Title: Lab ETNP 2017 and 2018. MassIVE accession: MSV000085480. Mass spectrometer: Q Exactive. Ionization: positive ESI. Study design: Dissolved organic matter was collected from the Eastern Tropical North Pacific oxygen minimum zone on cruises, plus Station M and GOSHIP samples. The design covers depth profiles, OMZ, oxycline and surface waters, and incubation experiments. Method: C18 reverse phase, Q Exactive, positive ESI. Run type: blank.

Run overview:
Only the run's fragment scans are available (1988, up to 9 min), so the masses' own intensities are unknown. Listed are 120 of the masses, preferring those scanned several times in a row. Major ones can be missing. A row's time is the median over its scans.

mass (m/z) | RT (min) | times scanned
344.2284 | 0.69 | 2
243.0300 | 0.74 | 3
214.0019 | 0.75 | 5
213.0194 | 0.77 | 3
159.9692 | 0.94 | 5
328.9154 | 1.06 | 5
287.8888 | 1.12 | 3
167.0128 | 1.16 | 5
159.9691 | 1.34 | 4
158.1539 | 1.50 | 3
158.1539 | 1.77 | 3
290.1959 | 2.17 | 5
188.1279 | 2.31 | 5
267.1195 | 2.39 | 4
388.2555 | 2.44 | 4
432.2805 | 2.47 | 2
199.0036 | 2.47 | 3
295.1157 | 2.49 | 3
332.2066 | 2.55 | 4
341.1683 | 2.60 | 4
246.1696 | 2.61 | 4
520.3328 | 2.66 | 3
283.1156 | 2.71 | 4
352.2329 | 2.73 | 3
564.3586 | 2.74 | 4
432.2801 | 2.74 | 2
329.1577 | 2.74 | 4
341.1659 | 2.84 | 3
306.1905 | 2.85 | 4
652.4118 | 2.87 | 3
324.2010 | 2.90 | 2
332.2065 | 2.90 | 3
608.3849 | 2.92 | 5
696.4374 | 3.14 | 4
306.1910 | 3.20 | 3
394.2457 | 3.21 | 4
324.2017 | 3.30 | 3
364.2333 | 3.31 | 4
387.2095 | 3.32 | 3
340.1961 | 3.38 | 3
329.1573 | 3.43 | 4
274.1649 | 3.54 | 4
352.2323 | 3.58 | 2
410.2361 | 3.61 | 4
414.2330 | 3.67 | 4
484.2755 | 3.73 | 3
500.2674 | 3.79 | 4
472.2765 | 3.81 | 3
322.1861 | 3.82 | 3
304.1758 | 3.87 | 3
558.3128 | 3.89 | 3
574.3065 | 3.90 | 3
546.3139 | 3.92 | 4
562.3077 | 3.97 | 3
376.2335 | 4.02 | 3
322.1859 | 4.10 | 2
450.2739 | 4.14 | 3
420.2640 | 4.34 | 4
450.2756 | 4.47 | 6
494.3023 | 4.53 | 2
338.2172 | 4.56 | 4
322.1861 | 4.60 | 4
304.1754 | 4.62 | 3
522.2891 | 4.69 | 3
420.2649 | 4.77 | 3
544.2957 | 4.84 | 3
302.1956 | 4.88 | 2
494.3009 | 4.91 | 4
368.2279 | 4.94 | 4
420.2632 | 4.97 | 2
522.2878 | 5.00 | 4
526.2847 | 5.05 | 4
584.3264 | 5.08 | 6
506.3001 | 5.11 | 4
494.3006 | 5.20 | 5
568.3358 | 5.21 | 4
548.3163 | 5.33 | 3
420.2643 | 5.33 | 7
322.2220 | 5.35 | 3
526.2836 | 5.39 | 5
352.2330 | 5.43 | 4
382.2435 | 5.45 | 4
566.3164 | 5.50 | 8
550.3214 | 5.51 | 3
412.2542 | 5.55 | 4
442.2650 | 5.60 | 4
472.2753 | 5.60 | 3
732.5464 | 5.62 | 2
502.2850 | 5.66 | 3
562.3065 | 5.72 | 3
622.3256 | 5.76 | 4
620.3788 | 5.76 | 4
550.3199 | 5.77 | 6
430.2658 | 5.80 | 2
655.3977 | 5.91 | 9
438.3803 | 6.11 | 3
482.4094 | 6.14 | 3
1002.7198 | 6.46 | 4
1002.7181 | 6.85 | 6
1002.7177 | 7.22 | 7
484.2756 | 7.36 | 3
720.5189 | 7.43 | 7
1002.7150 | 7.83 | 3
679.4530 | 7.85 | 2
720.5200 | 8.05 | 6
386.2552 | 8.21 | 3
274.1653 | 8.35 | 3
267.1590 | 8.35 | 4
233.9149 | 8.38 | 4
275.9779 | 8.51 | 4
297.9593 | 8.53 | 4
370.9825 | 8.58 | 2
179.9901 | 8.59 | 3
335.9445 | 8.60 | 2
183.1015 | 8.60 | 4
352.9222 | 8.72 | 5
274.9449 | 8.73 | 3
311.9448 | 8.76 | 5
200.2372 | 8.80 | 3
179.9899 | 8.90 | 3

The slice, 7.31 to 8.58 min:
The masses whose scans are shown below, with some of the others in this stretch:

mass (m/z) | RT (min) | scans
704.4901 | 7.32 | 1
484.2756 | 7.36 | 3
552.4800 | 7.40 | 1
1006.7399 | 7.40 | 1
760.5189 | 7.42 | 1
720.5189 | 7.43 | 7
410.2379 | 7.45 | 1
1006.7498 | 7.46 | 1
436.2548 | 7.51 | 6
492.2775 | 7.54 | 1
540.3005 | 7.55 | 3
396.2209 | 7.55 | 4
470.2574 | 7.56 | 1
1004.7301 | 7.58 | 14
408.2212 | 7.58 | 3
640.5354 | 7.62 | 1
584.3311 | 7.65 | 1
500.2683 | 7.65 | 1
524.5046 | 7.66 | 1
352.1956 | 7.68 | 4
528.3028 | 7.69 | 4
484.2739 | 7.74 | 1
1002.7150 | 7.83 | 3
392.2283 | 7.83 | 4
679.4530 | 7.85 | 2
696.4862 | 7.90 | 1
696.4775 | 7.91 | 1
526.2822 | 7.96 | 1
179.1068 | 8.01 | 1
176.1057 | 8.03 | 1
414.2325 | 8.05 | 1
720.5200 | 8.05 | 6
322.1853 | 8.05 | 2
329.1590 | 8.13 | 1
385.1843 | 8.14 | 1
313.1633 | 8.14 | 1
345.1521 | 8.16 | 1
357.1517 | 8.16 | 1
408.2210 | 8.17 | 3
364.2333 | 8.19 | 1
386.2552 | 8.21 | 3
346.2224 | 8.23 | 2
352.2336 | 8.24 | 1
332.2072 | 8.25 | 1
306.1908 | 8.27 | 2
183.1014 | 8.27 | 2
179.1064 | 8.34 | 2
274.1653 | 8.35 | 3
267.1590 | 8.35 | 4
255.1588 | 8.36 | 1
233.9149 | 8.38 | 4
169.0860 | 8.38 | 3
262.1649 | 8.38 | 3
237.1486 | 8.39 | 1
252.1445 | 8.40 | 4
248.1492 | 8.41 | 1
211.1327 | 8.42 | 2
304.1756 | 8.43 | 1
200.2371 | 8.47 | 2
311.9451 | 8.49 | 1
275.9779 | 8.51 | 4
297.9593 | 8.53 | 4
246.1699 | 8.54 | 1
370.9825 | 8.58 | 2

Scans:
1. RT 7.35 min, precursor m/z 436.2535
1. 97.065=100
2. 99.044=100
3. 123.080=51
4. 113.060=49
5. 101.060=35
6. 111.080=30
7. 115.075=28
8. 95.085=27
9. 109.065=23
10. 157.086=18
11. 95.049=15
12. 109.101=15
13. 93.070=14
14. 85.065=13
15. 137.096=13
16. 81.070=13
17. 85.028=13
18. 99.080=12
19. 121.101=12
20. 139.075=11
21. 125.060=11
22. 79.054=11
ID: Likely formula C20H34O9 ([M+NH4]+, ion C20H38NO9+).
Peaks:
  157.086: C8H13O3+
  115.075: C6H11O2+
  113.060: C6H9O2+
  111.080: C7H11O+
  109.101: C8H13+
  109.065: C7H9O+
  101.060: C5H9O2+
  99.080: C6H11O+
  99.044: C5H7O2+
  97.065: C6H9O+
  95.085: C7H11+
  95.049: C6H7O+
  93.070: C7H9+
  85.065: C5H9O+
  85.028: C4H5O2+
  81.070: C6H9+
  79.054: C6H7+

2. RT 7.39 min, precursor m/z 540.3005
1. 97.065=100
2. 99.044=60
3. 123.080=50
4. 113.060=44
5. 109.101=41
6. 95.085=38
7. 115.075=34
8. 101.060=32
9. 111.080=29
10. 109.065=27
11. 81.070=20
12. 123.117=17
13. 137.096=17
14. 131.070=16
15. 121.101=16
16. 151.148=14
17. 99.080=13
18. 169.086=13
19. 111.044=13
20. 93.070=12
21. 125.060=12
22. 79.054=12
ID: Fragments with one fitting formula: 151.148 C11H19+, 115.075 C6H11O2+, 113.060 C6H9O2+, 111.080 C7H11O+, 111.044 C6H7O2+, 109.101 C8H13+, 109.065 C7H9O+, 101.060 C5H9O2+, 99.080 C6H11O+, 99.044 C5H7O2+, 97.065 C6H9O+, 95.085 C7H11+, 93.070 C7H9+, 81.070 C6H9+, 79.054 C6H7+. Candidate ion formulas, none certain: C28H48NO5P2+, score 0.48; C24H46NO12+, score 0.47. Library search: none.

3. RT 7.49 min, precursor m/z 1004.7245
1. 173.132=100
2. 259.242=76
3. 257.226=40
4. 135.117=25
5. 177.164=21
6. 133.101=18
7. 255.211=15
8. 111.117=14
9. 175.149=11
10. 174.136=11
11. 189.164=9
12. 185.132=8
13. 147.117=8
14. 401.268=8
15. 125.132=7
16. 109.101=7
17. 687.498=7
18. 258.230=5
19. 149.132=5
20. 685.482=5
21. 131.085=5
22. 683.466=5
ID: Fragments with one fitting formula: 173.132 C13H17+, 149.132 C11H17+, 147.117 C11H15+, 135.117 C10H15+, 133.101 C10H13+, 131.085 C10H11+, 125.132 C9H17+, 111.117 C8H15+, 109.101 C8H13+. No formula scored well. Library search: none.

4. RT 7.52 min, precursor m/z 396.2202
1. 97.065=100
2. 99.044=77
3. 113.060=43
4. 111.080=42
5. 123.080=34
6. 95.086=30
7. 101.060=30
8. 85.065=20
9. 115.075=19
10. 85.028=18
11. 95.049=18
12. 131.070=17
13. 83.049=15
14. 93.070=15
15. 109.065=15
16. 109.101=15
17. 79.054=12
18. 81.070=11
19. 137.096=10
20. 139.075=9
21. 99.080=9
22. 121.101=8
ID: Ion C21H34NO4S+; neutral C21H33NO4S, RDBE 6; structure open.
Peaks:
  115.075: C6H11O2+
  113.060: C6H9O2+
  111.080: C7H11O+
  109.101: C8H13+
  109.065: C7H9O+
  101.060: C5H9O2+
  99.080: C6H11O+
  99.044: C5H7O2+
  97.065: C6H9O+
  95.086: C7H11+
  95.049: C6H7O+
  93.070: C7H9+
  85.065: C5H9O+
  85.028: C4H5O2+
  83.049: C5H7O+
  81.070: C6H9+
  79.054: C6H7+

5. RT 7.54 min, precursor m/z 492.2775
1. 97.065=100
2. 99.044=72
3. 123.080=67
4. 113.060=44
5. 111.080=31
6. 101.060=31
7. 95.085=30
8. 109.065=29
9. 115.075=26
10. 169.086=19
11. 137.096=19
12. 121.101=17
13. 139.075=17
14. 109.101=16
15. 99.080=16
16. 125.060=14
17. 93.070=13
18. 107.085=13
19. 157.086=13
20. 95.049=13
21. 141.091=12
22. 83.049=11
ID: Candidate ion formulas, none certain: C27H42NO5S+, score 0.84. Assuming C27H42NO5S+: fragment formulas: 157.086 C8H13O3+, 115.075 C6H11O2+, 113.060 C6H9O2+, 111.080 C7H11O+, 109.101 C8H13+, 109.065 C7H9O+, 107.085 C8H11+, 101.060 C5H9O2+, 99.080 C6H11O+, 99.044 C5H7O2+, 97.065 C6H9O+, 95.085 C7H11+, 95.049 C6H7O+, 93.070 C7H9+, 83.049 C5H7O+. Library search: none.

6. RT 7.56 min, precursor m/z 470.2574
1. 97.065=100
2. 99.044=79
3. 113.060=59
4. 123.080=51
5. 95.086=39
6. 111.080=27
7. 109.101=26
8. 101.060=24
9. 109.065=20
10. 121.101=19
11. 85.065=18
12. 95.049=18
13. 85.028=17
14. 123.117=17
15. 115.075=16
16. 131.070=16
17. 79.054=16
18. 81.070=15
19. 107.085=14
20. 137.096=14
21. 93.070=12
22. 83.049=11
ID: Ion formula probably C20H40NO11+. This ion alone may not settle the call.
Peaks:
  115.075: C6H11O2+
  113.060: C6H9O2+
  111.080: C7H11O+
  109.101: C8H13+
  109.065: C7H9O+
  107.085: C8H11+
  101.060: C5H9O2+
  99.044: C5H7O2+
  97.065: C6H9O+
  95.086: C7H11+
  95.049: C6H7O+
  93.070: C7H9+
  85.065: C5H9O+
  85.028: C4H5O2+
  83.049: C5H7O+
  81.070: C6H9+
  79.054: C6H7+

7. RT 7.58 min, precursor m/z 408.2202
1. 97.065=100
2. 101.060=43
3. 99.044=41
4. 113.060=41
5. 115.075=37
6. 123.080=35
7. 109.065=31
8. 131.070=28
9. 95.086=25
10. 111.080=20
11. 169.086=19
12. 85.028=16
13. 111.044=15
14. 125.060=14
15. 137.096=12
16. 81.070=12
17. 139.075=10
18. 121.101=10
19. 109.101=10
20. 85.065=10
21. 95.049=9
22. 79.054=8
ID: Candidate ion formulas, none certain: C22H34NO4S+, score 0.87. If right, neutral C22H33NO4S, [M+H]+. Assuming C22H34NO4S+: peaks explained: 115.075 C6H11O2+, 113.060 C6H9O2+, 111.080 C7H11O+, 111.044 C6H7O2+, 109.101 C8H13+, 109.065 C7H9O+, 101.060 C5H9O2+, 99.044 C5H7O2+, 97.065 C6H9O+, 95.086 C7H11+, 95.049 C6H7O+, 85.065 C5H9O+, 85.028 C4H5O2+, 81.070 C6H9+, 79.054 C6H7+. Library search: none.

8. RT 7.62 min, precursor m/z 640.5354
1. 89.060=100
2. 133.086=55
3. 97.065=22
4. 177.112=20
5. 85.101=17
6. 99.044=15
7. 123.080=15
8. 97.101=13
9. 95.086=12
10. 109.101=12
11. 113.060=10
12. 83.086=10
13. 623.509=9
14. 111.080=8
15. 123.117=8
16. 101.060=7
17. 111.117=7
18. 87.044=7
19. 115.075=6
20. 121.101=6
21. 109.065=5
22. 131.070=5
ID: Ion formula probably C34H74NO9+. The call may need more than this one scan.
Peaks:
  623.509: C34H71O9+
  115.075: C6H11O2+
  113.060: C6H9O2+
  111.117: C8H15+
  111.080: C7H11O+
  109.101: C8H13+
  109.065: C7H9O+
  101.060: C5H9O2+
  99.044: C5H7O2+
  97.101: C7H13+
  97.065: C6H9O+
  95.086: C7H11+
  87.044: C4H7O2+
  85.101: C6H13+
  83.086: C6H11+
Structure candidates for C34H70O9 [M+NH4]+, most likely first:
  CCCCCCCCCCCCCCCCCCOCCOCCOCCOCCOCCOCCOCCOCCO (20%)
  not listed (80%)

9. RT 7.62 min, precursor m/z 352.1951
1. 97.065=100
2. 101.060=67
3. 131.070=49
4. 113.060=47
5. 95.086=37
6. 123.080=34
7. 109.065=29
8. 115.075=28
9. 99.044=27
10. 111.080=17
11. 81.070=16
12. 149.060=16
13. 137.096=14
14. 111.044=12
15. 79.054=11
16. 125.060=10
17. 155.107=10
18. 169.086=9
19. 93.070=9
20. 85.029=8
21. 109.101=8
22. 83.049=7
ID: Likely formula C15H26O8 ([M+NH4]+, ion C15H30NO8+).
Peaks:
  155.107: C9H15O2+
  149.060: C9H9O2+
  115.075: C6H11O2+
  113.060: C6H9O2+
  111.080: C7H11O+
  111.044: C6H7O2+
  109.101: C8H13+
  109.065: C7H9O+
  101.060: C5H9O2+
  99.044: C5H7O2+
  97.065: C6H9O+
  95.086: C7H11+
  93.070: C7H9+
  85.029: C4H5O2+
  83.049: C5H7O+
  81.070: C6H9+
  79.054: C6H7+

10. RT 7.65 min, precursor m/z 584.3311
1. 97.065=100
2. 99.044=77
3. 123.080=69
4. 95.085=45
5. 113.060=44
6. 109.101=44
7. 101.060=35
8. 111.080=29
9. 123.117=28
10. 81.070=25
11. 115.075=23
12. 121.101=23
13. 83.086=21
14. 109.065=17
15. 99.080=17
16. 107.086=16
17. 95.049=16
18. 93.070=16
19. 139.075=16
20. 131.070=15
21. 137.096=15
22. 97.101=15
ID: Ion formula probably C26H50NO13+.
Peaks:
  115.075: C6H11O2+
  113.060: C6H9O2+
  111.080: C7H11O+
  109.101: C8H13+
  109.065: C7H9O+
  107.086: C8H11+
  101.060: C5H9O2+
  99.080: C6H11O+
  99.044: C5H7O2+
  97.101: C7H13+
  97.065: C6H9O+
  95.085: C7H11+
  95.049: C6H7O+
  93.070: C7H9+
  83.086: C6H11+
  81.070: C6H9+

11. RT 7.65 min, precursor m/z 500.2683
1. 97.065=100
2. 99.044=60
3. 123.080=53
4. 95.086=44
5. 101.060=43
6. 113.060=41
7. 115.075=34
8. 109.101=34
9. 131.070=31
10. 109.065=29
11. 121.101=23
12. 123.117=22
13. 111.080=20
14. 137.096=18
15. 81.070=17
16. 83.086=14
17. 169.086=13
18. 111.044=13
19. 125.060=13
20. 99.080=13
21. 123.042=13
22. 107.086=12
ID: Candidate ion formulas, none certain: C25H42NO7S+, score 0.80. Assuming C25H42NO7S+: peaks explained: 115.075 C6H11O2+, 113.060 C6H9O2+, 111.080 C7H11O+, 111.044 C6H7O2+, 109.101 C8H13+, 109.065 C7H9O+, 107.086 C8H11+, 101.060 C5H9O2+, 99.080 C6H11O+, 99.044 C5H7O2+, 97.065 C6H9O+, 95.086 C7H11+, 83.086 C6H11+, 81.070 C6H9+. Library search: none.

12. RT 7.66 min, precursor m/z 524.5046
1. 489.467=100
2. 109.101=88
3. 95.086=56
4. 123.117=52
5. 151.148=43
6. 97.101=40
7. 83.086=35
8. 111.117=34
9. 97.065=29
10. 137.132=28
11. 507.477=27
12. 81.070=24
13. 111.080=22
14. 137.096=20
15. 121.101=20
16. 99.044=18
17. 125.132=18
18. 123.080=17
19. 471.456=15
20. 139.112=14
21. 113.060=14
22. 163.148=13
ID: Ion formula C33H66NO3+; adduct and structure open.
Peaks:
  507.477: C33H63O3+
  489.467: C33H61O2+
  471.456: C33H59O+
  163.148: C12H19+
  151.148: C11H19+
  139.112: C9H15O+
  137.132: C10H17+
  125.132: C9H17+
  113.060: C6H9O2+
  111.117: C8H15+
  111.080: C7H11O+
  109.101: C8H13+
  99.044: C5H7O2+
  97.101: C7H13+
  97.065: C6H9O+
  95.086: C7H11+
  83.086: C6H11+
  81.070: C6H9+

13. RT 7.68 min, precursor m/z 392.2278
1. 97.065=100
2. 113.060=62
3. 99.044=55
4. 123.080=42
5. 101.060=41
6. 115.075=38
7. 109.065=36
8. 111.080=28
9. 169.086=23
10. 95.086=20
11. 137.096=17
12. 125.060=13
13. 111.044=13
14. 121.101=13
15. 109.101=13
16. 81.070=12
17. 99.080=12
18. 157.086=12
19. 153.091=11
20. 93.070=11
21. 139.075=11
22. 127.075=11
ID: Ion formula probably C18H34NO8+.
Peaks:
  157.086: C8H13O3+
  115.075: C6H11O2+
  113.060: C6H9O2+
  111.080: C7H11O+
  111.044: C6H7O2+
  109.101: C8H13+
  109.065: C7H9O+
  101.060: C5H9O2+
  99.080: C6H11O+
  99.044: C5H7O2+
  97.065: C6H9O+
  95.086: C7H11+
  93.070: C7H9+
  81.070: C6H9+

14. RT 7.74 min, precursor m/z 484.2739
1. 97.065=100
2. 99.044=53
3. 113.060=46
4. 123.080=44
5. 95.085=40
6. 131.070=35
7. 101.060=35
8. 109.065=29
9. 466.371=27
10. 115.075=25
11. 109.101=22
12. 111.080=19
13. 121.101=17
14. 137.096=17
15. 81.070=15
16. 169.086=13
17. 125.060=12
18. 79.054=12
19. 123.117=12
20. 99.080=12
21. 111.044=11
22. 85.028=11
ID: Ion formula probably C21H42NO11+.
Peaks:
  115.075: C6H11O2+
  113.060: C6H9O2+
  111.080: C7H11O+
  111.044: C6H7O2+
  109.101: C8H13+
  109.065: C7H9O+
  101.060: C5H9O2+
  99.080: C6H11O+
  99.044: C5H7O2+
  97.065: C6H9O+
  95.085: C7H11+
  85.028: C4H5O2+
  81.070: C6H9+
  79.054: C6H7+

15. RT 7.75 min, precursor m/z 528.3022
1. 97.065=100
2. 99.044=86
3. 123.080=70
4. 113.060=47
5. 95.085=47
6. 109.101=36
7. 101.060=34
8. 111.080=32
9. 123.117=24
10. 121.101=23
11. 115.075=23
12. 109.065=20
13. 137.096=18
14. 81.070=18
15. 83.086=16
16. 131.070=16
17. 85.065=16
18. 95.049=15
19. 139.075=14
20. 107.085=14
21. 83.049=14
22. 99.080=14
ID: Candidate ion formulas, none certain: C23H46NO12+, score 0.85. Assuming C23H46NO12+: fragments: 115.075 C6H11O2+, 113.060 C6H9O2+, 111.080 C7H11O+, 109.101 C8H13+, 109.065 C7H9O+, 107.085 C8H11+, 101.060 C5H9O2+, 99.080 C6H11O+, 99.044 C5H7O2+, 97.065 C6H9O+, 95.085 C7H11+, 95.049 C6H7O+, 85.065 C5H9O+, 83.086 C6H11+, 83.049 C5H7O+, 81.070 C6H9+. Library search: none.

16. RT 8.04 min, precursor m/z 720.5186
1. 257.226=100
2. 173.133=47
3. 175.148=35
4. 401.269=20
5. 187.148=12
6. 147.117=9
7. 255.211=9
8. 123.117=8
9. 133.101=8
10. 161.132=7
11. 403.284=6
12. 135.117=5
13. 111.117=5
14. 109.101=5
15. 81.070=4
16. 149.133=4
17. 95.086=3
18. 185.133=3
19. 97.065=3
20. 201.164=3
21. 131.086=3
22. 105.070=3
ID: Likely formula C45H66O6 ([M+NH4]+, ion C45H70NO6+). Class: Prenol lipids.
Peaks:
  403.284: C25H39O4+
  401.269: C25H37O4+
  257.226: C19H29+
  255.211: C19H27+
  187.148: C14H19+
  175.148: C13H19+
  173.133: C13H17+
  161.132: C12H17+
  147.117: C11H15+
  135.117: C10H15+
  133.101: C10H13+
  111.117: C8H15+
  109.101: C8H13+
  81.070: C6H9+

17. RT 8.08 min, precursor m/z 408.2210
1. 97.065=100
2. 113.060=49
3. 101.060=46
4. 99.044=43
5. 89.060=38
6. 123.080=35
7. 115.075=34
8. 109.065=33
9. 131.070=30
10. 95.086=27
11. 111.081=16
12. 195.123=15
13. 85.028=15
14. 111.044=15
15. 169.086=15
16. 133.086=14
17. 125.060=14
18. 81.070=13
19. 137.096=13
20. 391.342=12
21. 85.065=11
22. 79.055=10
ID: Likely formula C18H30O9 ([M+NH4]+, ion C18H34NO9+).
Peaks:
  195.123: C8H19O5+
  133.086: C6H13O3+
  115.075: C6H11O2+
  113.060: C6H9O2+
  111.081: C7H11O+
  111.044: C6H7O2+
  109.065: C7H9O+
  101.060: C5H9O2+
  99.044: C5H7O2+
  97.065: C6H9O+
  95.086: C7H11+
  89.060: C4H9O2+
  85.065: C5H9O+
  85.028: C4H5O2+
  81.070: C6H9+
  79.055: C6H7+

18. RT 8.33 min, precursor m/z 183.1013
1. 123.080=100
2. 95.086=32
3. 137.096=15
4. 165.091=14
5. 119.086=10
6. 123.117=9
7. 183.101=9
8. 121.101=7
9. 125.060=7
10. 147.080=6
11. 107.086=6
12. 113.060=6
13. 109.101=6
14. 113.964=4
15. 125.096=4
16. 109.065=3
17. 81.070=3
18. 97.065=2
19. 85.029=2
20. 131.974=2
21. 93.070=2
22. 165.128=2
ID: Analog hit: Cantharidin | CC12C(=O)OC(=O)C1(C)C1CCC2O1 | [M+H]+ | delta -13.9793 | +H2 -O. That gives C10H14O3 ([M+H]+). The scaffold is a hypothesis.
Peaks:
  183.101: precursor
  165.091: C10H13O2+
  119.086: C9H11+
  109.101: C8H13+
  109.065: C7H9O+
  107.086: C8H11+
  95.086: C7H11+
  93.070: C7H9+
  85.029: C4H5O2+
  81.070: C6H9+

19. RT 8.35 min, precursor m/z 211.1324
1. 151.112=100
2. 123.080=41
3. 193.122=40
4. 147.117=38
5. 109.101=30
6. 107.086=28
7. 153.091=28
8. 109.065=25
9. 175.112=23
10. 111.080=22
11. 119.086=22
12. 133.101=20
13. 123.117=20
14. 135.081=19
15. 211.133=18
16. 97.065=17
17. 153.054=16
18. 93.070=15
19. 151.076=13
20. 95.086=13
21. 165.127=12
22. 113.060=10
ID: Ion formula C12H19O3+; adduct and structure open.
Peaks:
  211.133: precursor
  193.122: C12H17O2+
  175.112: C12H15O+
  165.127: C11H17O+
  153.054: C8H9O3+
  151.112: C10H15O+
  151.076: C9H11O2+
  147.117: C11H15+
  135.081: C9H11O+
  133.101: C10H13+
  119.086: C9H11+
  113.060: C6H9O2+
  111.080: C7H11O+
  109.101: C8H13+
  109.065: C7H9O+
  107.086: C8H11+
  97.065: C6H9O+
  95.086: C7H11+
  93.070: C7H9+

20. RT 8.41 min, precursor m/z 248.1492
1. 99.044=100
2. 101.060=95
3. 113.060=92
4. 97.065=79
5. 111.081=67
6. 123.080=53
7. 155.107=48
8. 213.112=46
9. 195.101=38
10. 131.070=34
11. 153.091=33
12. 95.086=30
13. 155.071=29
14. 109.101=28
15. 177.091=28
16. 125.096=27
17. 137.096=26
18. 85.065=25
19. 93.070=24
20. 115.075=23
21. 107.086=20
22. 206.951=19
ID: Ion formula C11H22NO5+; adduct and structure open.
Peaks:
  213.112: C11H17O4+
  195.101: C11H15O3+
  177.091: C11H13O2+
  155.107: C9H15O2+
  155.071: C8H11O3+
  115.075: C6H11O2+
  113.060: C6H9O2+
  111.081: C7H11O+
  109.101: C8H13+
  107.086: C8H11+
  101.060: C5H9O2+
  99.044: C5H7O2+
  97.065: C6H9O+
  95.086: C7H11+
  93.070: C7H9+
  85.065: C5H9O+

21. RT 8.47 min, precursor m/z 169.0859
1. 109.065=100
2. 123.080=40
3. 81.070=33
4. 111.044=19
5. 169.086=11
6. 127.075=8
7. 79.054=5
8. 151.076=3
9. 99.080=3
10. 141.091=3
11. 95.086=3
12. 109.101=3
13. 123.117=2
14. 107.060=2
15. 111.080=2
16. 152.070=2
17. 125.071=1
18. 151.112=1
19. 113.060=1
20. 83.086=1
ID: Ion formula C9H13O3+; adduct and structure open.
Peaks:
  111.044: C6H7O2+
  109.065: C7H9O+
  81.070: C6H9+
  79.054: C6H7+

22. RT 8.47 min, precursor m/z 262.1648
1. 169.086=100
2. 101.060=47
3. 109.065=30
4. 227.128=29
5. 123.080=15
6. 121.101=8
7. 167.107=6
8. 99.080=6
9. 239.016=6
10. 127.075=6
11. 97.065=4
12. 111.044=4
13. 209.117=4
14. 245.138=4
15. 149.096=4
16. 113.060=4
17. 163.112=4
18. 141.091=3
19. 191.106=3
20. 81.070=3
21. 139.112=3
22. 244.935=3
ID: Likely formula C12H20O5 ([M+NH4]+, ion C12H24NO5+).
Peaks:
  245.138: C12H21O5+
  227.128: C12H19O4+
  209.117: C12H17O3+
  167.107: C10H15O2+
  111.044: C6H7O2+
  109.065: C7H9O+
  101.060: C5H9O2+
  99.080: C6H11O+
  97.065: C6H9O+

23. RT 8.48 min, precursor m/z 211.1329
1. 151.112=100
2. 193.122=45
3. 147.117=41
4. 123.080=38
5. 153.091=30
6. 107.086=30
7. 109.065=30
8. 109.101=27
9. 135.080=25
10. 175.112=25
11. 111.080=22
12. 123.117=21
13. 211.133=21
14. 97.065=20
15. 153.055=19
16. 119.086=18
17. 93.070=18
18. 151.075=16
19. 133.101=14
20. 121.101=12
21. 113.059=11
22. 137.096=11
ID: Ion formula C12H19O3+; adduct and structure open.
Peaks:
  211.133: precursor
  193.122: C12H17O2+
  175.112: C12H15O+
  153.055: C8H9O3+
  151.112: C10H15O+
  151.075: C9H11O2+
  147.117: C11H15+
  135.080: C9H11O+
  133.101: C10H13+
  119.086: C9H11+
  113.059: C6H9O2+
  111.080: C7H11O+
  109.101: C8H13+
  109.065: C7H9O+
  107.086: C8H11+
  97.065: C6H9O+
  93.070: C7H9+

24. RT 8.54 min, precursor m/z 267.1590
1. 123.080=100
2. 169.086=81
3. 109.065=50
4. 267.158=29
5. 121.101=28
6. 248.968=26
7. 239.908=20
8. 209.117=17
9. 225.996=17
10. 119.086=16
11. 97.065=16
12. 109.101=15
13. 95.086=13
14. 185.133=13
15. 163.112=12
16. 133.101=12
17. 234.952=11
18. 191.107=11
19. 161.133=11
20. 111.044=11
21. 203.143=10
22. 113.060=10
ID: Ion formula C15H23O4+; adduct and structure open.
Peaks:
  267.158: precursor
  209.117: C12H17O3+
  203.143: C14H19O+
  191.107: C12H15O2+
  185.133: C14H17+
  163.112: C11H15O+
  161.133: C12H17+
  133.101: C10H13+
  119.086: C9H11+
  113.060: C6H9O2+
  111.044: C6H7O2+
  109.101: C8H13+
  109.065: C7H9O+
  97.065: C6H9O+
  95.086: C7H11+

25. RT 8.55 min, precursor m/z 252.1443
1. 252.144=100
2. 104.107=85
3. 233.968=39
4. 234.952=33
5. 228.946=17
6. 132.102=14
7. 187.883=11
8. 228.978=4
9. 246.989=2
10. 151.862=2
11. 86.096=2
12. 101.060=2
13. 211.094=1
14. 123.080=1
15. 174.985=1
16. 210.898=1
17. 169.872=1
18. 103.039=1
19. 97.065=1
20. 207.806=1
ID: Fragments with one fitting formula: 132.102 C6H14NO2+, 104.107 C5H14NO+. No formula scored well. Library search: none.

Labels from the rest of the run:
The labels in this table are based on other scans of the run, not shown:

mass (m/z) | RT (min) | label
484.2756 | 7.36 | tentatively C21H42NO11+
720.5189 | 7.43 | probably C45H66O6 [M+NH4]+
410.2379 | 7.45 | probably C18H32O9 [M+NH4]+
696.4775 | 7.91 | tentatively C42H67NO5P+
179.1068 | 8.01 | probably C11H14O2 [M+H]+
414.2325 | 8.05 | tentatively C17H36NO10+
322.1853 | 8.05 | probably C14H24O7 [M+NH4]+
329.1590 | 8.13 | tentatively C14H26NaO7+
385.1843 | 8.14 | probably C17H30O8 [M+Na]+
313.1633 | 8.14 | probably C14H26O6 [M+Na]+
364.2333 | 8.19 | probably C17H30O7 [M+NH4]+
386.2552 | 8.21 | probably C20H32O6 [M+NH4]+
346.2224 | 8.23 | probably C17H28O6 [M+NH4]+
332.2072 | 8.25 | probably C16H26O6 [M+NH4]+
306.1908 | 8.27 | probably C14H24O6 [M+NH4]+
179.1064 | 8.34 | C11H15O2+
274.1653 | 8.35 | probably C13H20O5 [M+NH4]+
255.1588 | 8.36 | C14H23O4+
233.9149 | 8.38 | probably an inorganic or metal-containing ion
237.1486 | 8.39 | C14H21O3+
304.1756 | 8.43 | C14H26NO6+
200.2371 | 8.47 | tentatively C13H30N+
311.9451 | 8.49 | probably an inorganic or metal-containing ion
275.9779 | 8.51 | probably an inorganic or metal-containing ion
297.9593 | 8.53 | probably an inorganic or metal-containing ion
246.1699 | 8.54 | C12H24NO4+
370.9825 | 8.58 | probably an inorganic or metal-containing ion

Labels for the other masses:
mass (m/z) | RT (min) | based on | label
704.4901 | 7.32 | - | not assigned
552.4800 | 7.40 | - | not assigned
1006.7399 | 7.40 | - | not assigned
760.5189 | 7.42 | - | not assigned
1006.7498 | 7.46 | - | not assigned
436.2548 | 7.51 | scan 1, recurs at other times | probably C20H34O9 [M+NH4]+ (perhaps background, or a peak's tail)
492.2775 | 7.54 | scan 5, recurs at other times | not assigned (perhaps background, or a peak's tail)
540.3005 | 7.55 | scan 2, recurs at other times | not assigned (perhaps background, or a peak's tail)
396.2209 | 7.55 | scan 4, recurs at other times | C21H34NO4S+ (perhaps background, or a peak's tail)
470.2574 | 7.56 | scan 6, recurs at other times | tentatively C20H40NO11+ (perhaps background, or a peak's tail)
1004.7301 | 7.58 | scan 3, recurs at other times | not assigned (perhaps background, or a peak's tail)
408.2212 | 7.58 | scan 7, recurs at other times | not assigned (perhaps background, or a peak's tail)
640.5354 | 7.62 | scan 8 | tentatively C34H74NO9+
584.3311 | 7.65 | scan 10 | tentatively C26H50NO13+
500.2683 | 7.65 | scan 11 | not assigned
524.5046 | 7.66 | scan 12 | C33H66NO3+
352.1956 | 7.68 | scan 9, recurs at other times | probably C15H26O8 [M+NH4]+ (perhaps background, or a peak's tail)
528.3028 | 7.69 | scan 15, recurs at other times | not assigned (perhaps background, or a peak's tail)
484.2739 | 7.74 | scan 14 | tentatively C21H42NO11+
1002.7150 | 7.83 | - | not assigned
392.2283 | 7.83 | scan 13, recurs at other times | tentatively C18H34NO8+ (perhaps background, or a peak's tail)
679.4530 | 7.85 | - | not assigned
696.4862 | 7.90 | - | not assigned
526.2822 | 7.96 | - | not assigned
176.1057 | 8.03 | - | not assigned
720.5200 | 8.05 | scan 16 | probably C45H66O6 [M+NH4]+
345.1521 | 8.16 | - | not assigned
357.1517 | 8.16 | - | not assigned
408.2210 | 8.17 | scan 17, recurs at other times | probably C18H30O9 [M+NH4]+ (perhaps background, or a peak's tail)
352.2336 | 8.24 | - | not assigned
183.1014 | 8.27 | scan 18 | probably C10H14O3 [M+H]+
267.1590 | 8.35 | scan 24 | C15H23O4+
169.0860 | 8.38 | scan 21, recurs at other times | C9H13O3+ (perhaps background, or a peak's tail)
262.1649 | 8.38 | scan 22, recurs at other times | probably C12H20O5 [M+NH4]+ (perhaps background, or a peak's tail)
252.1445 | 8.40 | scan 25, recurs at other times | not assigned (perhaps background, or a peak's tail)
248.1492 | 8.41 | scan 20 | C11H22NO5+
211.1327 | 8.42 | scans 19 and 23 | C12H19O3+